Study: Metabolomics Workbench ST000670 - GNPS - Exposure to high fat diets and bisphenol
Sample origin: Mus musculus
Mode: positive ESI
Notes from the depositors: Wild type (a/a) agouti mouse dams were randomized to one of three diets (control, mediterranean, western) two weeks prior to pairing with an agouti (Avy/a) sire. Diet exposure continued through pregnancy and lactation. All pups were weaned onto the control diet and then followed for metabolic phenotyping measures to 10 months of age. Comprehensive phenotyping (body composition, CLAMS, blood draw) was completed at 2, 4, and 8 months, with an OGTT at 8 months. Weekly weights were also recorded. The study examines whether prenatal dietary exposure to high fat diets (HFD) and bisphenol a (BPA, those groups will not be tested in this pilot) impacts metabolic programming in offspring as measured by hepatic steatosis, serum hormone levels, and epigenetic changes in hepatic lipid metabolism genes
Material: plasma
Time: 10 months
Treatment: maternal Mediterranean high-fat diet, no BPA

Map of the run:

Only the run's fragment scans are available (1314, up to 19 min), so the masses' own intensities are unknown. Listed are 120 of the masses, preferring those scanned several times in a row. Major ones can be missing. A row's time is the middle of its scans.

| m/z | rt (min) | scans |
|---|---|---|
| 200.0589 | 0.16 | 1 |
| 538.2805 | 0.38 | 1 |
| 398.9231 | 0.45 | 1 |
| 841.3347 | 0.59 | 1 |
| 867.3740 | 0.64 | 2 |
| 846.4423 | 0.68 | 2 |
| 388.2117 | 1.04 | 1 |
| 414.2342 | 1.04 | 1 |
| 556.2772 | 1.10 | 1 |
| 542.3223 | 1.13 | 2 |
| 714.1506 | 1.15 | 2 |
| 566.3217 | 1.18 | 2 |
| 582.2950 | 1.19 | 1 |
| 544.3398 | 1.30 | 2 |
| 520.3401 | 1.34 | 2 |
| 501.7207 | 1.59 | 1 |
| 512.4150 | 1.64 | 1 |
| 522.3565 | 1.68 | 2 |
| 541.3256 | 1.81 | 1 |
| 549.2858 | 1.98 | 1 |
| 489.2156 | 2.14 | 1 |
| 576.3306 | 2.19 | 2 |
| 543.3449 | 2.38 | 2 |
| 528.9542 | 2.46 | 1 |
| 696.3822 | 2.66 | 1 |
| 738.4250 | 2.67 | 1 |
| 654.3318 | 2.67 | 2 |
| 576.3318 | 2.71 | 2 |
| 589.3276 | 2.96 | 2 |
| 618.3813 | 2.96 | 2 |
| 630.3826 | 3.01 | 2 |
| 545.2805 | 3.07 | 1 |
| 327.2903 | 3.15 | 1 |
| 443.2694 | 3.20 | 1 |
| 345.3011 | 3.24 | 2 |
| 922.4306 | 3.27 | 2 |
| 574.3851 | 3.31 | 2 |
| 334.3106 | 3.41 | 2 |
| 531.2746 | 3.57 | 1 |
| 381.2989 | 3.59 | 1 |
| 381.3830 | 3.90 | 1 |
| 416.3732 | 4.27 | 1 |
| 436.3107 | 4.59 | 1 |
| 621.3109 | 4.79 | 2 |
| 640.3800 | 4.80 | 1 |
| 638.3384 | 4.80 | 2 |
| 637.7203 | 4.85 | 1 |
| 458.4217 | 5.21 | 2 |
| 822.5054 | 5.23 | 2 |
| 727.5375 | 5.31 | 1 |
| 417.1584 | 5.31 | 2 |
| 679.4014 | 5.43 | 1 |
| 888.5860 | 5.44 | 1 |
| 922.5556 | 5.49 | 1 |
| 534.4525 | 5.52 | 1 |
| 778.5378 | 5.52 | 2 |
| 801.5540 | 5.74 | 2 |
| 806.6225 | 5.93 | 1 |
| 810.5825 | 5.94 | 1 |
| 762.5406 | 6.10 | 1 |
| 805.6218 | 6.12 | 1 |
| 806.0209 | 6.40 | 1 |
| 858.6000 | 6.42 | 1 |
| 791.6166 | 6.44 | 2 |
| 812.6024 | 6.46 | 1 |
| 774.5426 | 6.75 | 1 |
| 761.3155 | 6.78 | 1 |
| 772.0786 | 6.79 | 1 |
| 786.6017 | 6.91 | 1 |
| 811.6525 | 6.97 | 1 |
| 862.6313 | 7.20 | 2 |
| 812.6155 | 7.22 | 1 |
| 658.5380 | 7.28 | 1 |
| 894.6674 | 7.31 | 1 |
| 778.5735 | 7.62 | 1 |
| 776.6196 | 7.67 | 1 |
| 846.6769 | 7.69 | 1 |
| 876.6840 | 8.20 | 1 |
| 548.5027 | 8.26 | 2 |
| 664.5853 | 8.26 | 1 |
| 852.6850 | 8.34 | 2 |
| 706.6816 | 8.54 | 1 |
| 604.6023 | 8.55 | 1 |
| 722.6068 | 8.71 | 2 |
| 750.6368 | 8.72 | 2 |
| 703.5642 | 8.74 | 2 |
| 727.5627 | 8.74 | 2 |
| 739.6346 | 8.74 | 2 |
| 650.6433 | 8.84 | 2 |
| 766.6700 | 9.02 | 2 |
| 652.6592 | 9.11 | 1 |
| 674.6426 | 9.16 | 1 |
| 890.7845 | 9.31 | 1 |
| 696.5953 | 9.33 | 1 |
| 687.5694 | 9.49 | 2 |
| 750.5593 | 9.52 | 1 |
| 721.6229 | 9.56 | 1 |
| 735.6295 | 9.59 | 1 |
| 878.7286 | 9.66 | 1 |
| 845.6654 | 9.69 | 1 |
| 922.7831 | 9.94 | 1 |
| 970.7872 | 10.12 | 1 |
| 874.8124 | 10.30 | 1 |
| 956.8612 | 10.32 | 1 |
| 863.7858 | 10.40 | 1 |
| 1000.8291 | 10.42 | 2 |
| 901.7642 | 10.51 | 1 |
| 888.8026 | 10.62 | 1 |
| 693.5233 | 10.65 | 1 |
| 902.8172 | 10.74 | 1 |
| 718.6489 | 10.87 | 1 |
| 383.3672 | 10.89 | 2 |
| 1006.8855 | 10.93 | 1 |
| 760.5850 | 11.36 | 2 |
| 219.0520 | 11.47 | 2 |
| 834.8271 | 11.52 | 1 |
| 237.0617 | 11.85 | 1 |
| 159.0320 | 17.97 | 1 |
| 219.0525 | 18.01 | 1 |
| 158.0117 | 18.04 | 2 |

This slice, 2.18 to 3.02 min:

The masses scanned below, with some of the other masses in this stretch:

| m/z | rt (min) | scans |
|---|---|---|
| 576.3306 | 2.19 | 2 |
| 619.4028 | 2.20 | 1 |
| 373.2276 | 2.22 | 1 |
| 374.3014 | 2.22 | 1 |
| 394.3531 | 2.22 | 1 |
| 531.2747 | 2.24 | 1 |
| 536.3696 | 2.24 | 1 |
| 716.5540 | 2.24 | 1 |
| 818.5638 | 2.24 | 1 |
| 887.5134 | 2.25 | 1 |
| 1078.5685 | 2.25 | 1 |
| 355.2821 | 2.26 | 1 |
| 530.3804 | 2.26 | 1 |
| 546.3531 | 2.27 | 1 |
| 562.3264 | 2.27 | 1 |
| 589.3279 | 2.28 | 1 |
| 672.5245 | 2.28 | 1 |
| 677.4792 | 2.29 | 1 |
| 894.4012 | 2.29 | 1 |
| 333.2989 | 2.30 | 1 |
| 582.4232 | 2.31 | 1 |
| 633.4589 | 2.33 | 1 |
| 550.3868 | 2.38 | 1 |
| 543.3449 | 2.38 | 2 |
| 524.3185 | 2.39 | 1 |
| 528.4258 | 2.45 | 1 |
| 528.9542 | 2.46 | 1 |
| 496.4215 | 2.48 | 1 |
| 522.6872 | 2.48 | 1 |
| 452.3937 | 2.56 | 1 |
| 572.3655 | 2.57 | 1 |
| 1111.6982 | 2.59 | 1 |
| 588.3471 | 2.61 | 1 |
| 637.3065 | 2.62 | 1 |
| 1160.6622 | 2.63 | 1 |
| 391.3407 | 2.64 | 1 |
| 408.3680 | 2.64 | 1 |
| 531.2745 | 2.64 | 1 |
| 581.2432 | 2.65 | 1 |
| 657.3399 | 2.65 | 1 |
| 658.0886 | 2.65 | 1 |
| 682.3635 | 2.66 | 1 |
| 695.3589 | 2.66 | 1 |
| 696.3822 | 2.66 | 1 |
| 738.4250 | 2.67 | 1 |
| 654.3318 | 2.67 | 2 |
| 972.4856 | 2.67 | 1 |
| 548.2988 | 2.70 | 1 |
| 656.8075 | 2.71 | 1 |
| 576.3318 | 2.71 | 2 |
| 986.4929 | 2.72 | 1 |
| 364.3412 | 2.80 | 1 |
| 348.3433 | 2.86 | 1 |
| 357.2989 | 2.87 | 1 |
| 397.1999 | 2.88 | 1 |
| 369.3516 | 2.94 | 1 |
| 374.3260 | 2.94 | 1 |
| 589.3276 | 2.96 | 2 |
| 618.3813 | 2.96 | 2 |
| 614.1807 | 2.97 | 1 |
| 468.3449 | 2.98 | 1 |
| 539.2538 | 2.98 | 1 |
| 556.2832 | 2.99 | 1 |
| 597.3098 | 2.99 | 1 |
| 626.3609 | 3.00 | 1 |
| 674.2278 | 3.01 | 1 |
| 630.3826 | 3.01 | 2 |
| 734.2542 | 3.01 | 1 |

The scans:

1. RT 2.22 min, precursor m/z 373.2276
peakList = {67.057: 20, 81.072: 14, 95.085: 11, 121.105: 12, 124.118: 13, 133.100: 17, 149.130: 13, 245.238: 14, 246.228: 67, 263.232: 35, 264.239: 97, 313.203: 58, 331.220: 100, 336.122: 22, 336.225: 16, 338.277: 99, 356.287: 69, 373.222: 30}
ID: Fragments with one fitting formula: 133.100 C10H13+, 95.085 C7H11+. No confident formula. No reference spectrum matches.

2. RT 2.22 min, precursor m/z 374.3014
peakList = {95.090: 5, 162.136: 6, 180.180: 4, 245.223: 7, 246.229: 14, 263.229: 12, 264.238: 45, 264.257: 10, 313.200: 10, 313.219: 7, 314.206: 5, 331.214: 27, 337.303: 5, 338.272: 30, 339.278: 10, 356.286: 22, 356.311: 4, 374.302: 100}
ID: Tentative composition C22H41NNaO2+. This ion alone may not settle the call. Some main peaks are unassigned, so the spectrum may be mixed.

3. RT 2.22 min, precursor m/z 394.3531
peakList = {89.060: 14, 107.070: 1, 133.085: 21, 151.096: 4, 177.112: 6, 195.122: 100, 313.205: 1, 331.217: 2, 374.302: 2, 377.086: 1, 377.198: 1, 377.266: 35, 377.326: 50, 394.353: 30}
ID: Ion C21H48NO5+, likely [M+NH4]+ of C21H44O5; structure open. Estimated probability 0.93. Class: Organooxygen compounds.
Candidates for C21H44O5 [M+NH4]+, with the chance of each:
  2-[2-[2-(2-tridecoxyethoxy)ethoxy]ethoxy]ethanol, CCCCCCCCCCCCCOCCOCCOCCOCCO (0.26)
  2-[2-[2-[2-(11-methyldodecoxy)ethoxy]ethoxy]ethoxy]ethanol, CC(C)CCCCCCCCCCOCCOCCOCCOCCO (0.03)
  none of these (0.71)
Peak formulas, by exact mass:
  195.122 C8H19O5+ (loss of C13H29N)
  377.326 C21H45O5+ (loss of NH3)
  394.353 precursor

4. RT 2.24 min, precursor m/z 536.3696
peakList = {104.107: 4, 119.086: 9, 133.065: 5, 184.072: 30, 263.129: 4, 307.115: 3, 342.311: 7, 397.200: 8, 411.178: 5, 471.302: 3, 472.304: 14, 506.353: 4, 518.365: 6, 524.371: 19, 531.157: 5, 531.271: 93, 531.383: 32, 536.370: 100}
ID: Lipid: LPC 19:1 (C27H54NO7P, [M+H]+). Double-bond position and branching are not determined.
Peak formulas, by exact mass:
  104.107 C5H14NO+
  119.086 C9H11+
  133.065 C9H9O+
  184.072 C5H15NO4P+
  536.370 precursor

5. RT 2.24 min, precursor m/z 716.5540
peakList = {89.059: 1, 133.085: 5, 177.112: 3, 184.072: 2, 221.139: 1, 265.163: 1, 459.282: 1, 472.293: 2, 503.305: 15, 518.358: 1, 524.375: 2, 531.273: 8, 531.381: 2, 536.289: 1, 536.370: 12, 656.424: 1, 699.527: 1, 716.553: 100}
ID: Tentative composition C36H78NO12+. A better scan would help confirm this.

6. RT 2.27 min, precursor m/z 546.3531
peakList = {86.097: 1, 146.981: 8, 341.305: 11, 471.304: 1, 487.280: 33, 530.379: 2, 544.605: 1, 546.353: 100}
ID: Probably LPC 18:0, C26H54NO7P, as [M+Na]+. Estimated probability 0.74.
Peak formulas, by exact mass:
  146.981 C2H5NaO4P+
  341.305 C21H41O3+
  487.280 C23H45NaO7P+ (loss of C3H9N)
  546.353 precursor

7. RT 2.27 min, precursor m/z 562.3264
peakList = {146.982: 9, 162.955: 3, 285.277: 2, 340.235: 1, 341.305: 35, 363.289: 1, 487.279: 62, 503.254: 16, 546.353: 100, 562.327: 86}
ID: Elutes with scan 6, and the two masses fit one molecule, C26H54NO7P, as [M+Na]+ there and [M+K]+ here. The ion is then C26H54KNO7P+.

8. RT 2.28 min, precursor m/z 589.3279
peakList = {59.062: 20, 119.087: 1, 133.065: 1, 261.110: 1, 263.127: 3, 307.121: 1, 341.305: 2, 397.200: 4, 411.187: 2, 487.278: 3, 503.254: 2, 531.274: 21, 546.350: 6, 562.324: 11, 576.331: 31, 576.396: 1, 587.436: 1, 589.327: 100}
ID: Tentative composition C35H45N2O6+. This ion alone may not settle the call.

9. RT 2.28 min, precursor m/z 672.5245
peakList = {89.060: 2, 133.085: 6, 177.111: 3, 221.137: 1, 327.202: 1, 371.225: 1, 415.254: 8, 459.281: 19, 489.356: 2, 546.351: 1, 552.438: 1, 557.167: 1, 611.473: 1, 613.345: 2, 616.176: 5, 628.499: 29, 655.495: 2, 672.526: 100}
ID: Tentative composition C34H74NO11+.

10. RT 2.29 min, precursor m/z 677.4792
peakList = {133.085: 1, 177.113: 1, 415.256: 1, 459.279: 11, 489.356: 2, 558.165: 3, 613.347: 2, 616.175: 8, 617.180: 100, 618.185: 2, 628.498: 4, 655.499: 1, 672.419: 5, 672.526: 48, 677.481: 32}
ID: Tentative composition C34H70NaO11+. This ion alone may not settle the call. Some main peaks are unassigned, so the spectrum may be mixed.

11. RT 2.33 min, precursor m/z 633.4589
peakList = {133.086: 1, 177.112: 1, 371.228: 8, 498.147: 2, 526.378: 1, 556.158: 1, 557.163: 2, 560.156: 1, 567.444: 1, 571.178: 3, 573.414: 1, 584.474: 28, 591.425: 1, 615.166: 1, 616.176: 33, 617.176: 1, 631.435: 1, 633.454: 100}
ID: Tentative composition C32H66NaO10+. This ion alone may not settle the call.

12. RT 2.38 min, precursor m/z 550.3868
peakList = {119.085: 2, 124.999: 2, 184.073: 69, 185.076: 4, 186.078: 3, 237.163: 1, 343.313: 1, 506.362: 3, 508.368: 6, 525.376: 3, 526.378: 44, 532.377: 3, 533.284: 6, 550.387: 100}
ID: Ion C28H57NO7P+, likely [M+H]+ of C28H56NO7P; structure open. Estimated probability 0.96. Class: Glycerophospholipids.
Peak formulas, by exact mass:
  184.073 C5H15NO4P+
  532.377 C28H55NO6P+ (loss of H2O)
  550.387 precursor

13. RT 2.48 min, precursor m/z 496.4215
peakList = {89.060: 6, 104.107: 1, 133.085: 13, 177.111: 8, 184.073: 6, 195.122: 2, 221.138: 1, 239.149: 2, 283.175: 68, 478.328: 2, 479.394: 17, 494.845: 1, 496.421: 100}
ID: Ion C26H58NO7+, likely [M+NH4]+ of C26H54O7; structure open. Estimated probability 0.99. Class: Organooxygen compounds.
Peak formulas, by exact mass:
  283.175 C12H27O7+
  479.394 C26H55O7+ (loss of NH3)
  496.421 precursor

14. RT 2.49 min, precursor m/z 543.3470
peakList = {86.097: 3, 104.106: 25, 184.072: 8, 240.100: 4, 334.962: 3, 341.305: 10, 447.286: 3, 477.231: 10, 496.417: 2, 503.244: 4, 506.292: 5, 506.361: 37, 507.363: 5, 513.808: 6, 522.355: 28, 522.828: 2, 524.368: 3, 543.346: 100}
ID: Fragments with one fitting formula: 104.106 C5H14NO+, 86.097 C5H12N+. Commonly read as 104.106 (choline), though other structures fit. No confident formula. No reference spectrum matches.

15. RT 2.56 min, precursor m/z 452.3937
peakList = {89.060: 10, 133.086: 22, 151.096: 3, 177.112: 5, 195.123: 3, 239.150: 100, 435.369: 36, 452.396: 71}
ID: Ion C24H54NO6+, likely [M+NH4]+ of C24H50O6; structure open. Estimated probability 0.98. Class: Organooxygen compounds.
Candidates for C24H50O6 [M+NH4]+, with the chance of each:
  CCCCCCCCCCCCCCOCCOCCOCCOCCOCCO (0.43)
  CCCCCCCCCCCCC(C)OCCOCCOCCOCCOCCO (in silico) (0.05)
  none of these (0.52)
Peak formulas, by exact mass:
  239.150 C10H23O6+
  435.369 C24H51O6+ (loss of NH3)
  452.396 precursor

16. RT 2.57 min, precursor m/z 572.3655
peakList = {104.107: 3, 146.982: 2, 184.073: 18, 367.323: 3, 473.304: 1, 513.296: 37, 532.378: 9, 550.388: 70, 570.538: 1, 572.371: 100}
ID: The ion is C28H56NNaO7P+.

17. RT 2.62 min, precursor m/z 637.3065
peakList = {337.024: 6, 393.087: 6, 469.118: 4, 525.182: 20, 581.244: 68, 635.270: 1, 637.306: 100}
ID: Tentative composition C33H51O8P2+. This ion alone may not settle the call. Estimated probability 0.74.
Peak formulas, by exact mass:
  393.087 C15H23O8P2+
  469.118 C21H27O8P2+ (loss of C12H24)
  525.182 C25H35O8P2+ (loss of C8H16)
  581.244 C29H43O8P2+ (loss of C4H8)
  637.306 precursor

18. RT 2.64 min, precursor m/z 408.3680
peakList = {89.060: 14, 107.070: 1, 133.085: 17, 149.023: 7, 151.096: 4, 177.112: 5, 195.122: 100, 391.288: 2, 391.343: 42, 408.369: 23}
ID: Tentatively 2-[2-[2-(2-tetradecoxyethoxy)ethoxy]ethoxy]ethanol, CCCCCCCCCCCCCCOCCOCCOCCOCCO or a related isomer (C22H46O5, [M+NH4]+). Estimated probability 0.51. Class: Organooxygen compounds.
Peak formulas, by exact mass:
  195.122 C8H19O5+
  391.343 C22H47O5+ (loss of NH3)
  408.369 precursor

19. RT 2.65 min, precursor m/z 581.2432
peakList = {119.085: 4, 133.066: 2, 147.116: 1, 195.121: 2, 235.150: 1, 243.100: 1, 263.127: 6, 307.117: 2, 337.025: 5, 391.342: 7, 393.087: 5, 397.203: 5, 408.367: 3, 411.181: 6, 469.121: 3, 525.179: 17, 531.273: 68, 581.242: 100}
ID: Precursor loses C4H8 to 525.179. Fragments with one fitting formula: 119.085 C9H11+. No confident formula. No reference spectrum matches.

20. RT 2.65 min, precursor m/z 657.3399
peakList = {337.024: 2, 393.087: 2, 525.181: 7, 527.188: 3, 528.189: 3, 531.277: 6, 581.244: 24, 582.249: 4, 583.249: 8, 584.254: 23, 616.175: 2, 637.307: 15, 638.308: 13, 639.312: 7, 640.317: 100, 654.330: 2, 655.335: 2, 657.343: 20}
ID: Candidate ion formulas, none certain: C41H45N4O4+, score 0.13. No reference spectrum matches.

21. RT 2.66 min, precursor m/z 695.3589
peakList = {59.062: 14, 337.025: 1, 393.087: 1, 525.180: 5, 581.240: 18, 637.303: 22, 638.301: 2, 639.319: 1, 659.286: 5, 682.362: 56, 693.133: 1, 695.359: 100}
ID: Tentative composition C35H57N2O8P2+. This ion alone may not settle the call.

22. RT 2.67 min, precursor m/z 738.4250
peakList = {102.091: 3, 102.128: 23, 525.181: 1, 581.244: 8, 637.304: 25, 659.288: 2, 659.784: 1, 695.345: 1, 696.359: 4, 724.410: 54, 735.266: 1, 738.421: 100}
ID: Fragments with one fitting formula: 102.128 C6H16N+. Candidate ion formulas, none certain: C35H64NO15+, score 0.25. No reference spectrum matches.

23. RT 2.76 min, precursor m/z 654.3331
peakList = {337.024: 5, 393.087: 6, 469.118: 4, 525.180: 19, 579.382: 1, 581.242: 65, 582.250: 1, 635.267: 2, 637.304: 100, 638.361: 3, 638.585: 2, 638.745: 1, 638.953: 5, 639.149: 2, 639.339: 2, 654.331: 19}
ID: Tentatively CC(C)(C)c1ccc(OP2(=O)OCC3(CO2)COP(=O)(Oc2ccc(C(C)(C)C)cc2C(C)(C)C)OC3)c(C(C)(C)C)c1 (C33H50O8P2, [M+NH4]+). Estimated probability 0.63.
Candidates for C33H50O8P2 [M+NH4]+, with the chance of each:
  CC(C)(C)c1ccc(OP2(=O)OCC3(CO2)COP(=O)(Oc2ccc(C(C)(C)C)cc2C(C)(C)C)OC3)c(C(C)(C)C)c1 (0.63)
  none of these (0.37)
Peak formulas, by exact mass:
  393.087 C15H23O8P2+
  525.180 C25H35O8P2+ (loss of C8H19N)
  581.242 C29H43O8P2+ (loss of C4H11N)
  637.304 C33H51O8P2+ (loss of NH3)
  654.331 precursor

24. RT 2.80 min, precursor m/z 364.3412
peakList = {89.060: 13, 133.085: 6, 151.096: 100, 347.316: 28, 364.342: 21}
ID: [M+NH4]+ of C20H42O4; probably 2-[2-(2-tetradecoxyethoxy)ethoxy]ethanol, CCCCCCCCCCCCCCOCCOCCOCCO or a near isomer. Estimated probability 0.72. Class: Organooxygen compounds.
Peak formulas, by exact mass:
  151.096 C6H15O4+
  347.316 C20H43O4+ (loss of NH3)
  364.342 precursor

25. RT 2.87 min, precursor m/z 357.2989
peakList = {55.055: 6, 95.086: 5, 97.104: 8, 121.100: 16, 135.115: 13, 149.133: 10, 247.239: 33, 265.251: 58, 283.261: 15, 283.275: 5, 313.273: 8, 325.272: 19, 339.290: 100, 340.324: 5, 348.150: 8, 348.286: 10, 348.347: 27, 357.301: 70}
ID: Lipid MG 18:1 (C21H40O4, [M+H]+); chains and positions are not fixed. A better scan would help confirm this. Estimated probability 0.92.
Peak formulas, by exact mass:
  55.055 C4H7+
  95.086 C7H11+
  121.100 C9H13+
  149.133 C11H17+
  265.251 C18H33O+ (loss of C3H8O3)
  313.273 C19H37O3+ (loss of C2H4O)
  325.272 C20H37O3+ (loss of CH4O)
  339.290 C21H39O3+ (loss of H2O)
  357.301 precursor

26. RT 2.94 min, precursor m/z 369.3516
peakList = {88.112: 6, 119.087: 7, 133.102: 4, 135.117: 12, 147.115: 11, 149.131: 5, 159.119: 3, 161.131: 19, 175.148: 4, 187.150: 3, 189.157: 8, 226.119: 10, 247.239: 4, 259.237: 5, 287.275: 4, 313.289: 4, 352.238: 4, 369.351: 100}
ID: Tentative composition C27H45+. A better scan would help confirm this.

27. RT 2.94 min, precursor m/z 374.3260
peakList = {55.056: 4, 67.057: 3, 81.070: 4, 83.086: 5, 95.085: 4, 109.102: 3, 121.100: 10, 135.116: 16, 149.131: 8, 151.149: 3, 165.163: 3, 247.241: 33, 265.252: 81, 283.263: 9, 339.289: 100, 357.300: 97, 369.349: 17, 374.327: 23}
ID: Comes out with scan 25, and together they fit one molecule, C21H40O4, as [M+H]+ there and [M+NH4]+ here. Lipid MG 18:1 (C21H40O4, [M+NH4]+); chains and positions are not fixed. Estimated probability 0.90.
Peak formulas, by exact mass:
  83.086 C6H11+
  95.085 C7H11+
  135.116 C10H15+
  247.241 C18H31+
  265.252 C18H33O+
  283.263 C18H35O2+ (loss of C3H9NO2)
  339.289 C21H39O3+ (loss of H2O + NH3)
  357.300 C21H41O4+ (loss of NH3)
  374.327 precursor

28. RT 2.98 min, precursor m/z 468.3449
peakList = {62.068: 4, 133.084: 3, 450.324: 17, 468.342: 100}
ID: The ion is C23H51NO6P+. A better scan would help confirm this.

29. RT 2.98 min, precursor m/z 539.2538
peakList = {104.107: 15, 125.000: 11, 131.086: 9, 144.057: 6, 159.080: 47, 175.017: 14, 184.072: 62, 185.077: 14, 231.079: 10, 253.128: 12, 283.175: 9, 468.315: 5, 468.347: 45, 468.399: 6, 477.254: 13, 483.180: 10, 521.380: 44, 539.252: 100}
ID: Fragments with one fitting formula: 131.086 C10H11+, 104.107 C5H14NO+. Commonly read as 104.107 (choline), though other structures fit. No confident formula. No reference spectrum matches.

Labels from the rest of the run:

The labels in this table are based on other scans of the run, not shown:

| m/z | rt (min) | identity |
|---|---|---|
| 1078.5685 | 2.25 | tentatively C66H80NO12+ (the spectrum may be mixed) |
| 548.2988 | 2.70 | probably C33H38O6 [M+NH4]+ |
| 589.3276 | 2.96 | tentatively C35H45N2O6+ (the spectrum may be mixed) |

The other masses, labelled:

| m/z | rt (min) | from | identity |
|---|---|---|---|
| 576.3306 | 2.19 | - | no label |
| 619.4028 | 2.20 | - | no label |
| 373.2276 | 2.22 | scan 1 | no label |
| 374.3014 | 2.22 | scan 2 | tentatively C22H41NNaO2+ (the spectrum may be mixed) |
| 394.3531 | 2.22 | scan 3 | probably C21H44O5 [M+NH4]+, in a PEG-type series, so probably a contaminant |
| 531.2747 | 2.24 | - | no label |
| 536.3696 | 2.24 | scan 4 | LPC 19:1, C27H54NO7P [M+H]+ |
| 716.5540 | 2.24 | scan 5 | tentatively C36H78NO12+ |
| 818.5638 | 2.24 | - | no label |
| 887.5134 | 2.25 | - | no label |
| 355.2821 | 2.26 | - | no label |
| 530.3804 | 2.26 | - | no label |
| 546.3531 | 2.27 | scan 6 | likely LPC 18:0, C26H54NO7P [M+Na]+ |
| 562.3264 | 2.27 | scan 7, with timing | probably [M+K]+ of the molecule that gives 546.3531 (likely LPC 18:0) |
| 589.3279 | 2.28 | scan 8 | tentatively C35H45N2O6+ |
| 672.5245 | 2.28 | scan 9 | tentatively C34H74NO11+ |
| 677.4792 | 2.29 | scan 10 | tentatively C34H70NaO11+ (the spectrum may be mixed) |
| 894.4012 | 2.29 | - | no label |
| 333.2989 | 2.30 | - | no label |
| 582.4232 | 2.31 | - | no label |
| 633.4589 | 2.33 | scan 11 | tentatively C32H66NaO10+ |
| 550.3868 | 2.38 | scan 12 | probably C28H56NO7P [M+H]+ |
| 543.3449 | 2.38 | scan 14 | no label |
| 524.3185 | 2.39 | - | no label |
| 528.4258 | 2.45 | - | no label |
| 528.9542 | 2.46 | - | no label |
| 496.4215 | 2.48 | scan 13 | probably C26H54O7 [M+NH4]+, in a PEG-type series, so probably a contaminant |
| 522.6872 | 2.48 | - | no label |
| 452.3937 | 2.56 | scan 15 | probably C24H50O6 [M+NH4]+, in a PEG-type series, so probably a contaminant |
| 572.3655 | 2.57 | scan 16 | probably C28H56NNaO7P+ |
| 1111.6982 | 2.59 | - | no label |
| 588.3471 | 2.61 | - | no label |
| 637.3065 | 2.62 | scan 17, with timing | probably [M+H]+ of the molecule that gives 654.3318 (C33H50O8P2), usually a lab contaminant |
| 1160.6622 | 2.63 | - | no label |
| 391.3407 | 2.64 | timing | probably [M+H]+ of the molecule that gives 408.3680 (C22H46O5), usually a lab contaminant |
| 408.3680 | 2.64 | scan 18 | tentatively 2-[2-[2-(2-tetradecoxyethoxy)ethoxy]ethoxy]ethanol or an isomer, C22H46O5 [M+NH4]+, usually a lab contaminant |
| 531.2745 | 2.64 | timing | probably [M+H]+ of the molecule that gives 548.2988 (C33H38O6) |
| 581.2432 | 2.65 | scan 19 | no label |
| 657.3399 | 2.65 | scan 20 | no label |
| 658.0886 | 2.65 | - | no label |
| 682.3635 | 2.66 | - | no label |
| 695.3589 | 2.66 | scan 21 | tentatively C35H57N2O8P2+ |
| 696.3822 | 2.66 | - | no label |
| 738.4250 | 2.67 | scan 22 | no label |
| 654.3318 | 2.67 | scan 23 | tentatively CC(C)(C)c1ccc(OP2(=O)OCC3(CO2)COP(=O)(Oc2ccc(C(C)(C)C)cc2C(C)(C)C)OC3)c(C(C)(C)C)c1, C33H50O8P2 [M+NH4]+, usually a lab contaminant |
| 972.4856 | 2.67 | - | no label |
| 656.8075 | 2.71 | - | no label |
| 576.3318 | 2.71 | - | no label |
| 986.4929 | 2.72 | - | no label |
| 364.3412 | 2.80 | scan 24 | likely 2-[2-(2-tetradecoxyethoxy)ethoxy]ethanol or an isomer, C20H42O4 [M+NH4]+, usually a lab contaminant |
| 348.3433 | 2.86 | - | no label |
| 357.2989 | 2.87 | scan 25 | likely MG 18:1, C21H40O4 [M+H]+ |
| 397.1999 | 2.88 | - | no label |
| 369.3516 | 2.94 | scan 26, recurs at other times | tentatively C27H45+ (perhaps background, or a peak's tail) |
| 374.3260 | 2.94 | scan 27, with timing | probably [M+NH4]+ of the molecule that gives 357.2989 (likely MG 18:1) |
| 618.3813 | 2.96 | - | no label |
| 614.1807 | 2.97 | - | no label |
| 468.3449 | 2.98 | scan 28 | probably C23H51NO6P+ |
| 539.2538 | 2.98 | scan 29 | no label |
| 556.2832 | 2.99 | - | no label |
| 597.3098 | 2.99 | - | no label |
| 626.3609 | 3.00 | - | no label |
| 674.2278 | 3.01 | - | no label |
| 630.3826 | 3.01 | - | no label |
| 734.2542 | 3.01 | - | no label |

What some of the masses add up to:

- At 2.27 min, 2 masses probably come from one molecule, likely LPC 18:0 (C26H54NO7P): 546.3531 [M+Na]+ and 562.3264 [M+K]+.
- At 2.64 min, 2 masses probably come from one molecule, tentatively 2-[2-[2-(2-tetradecoxyethoxy)ethoxy]ethoxy]ethanol or an isomer (C22H46O5), usually a lab contaminant: 408.3680 [M+NH4]+ and 391.3407 [M+H]+.
- At 2.67 min, 2 masses probably come from one molecule, tentatively CC(C)(C)c1ccc(OP2(=O)OCC3(CO2)COP(=O)(Oc2ccc(C(C)(C)C)cc2C(C)(C)C)OC3)c(C(C)(C)C)c1 (C33H50O8P2), usually a lab contaminant: 654.3318 [M+NH4]+ and 637.3065 [M+H]+.
- At 2.70 min, 2 masses probably come from one molecule, C33H38O6: 548.2988 [M+NH4]+ and 531.2745 [M+H]+.
- At 2.87 min, 2 masses probably come from one molecule, likely MG 18:1 (C21H40O4): 357.2989 [M+H]+ and 374.3260 [M+NH4]+.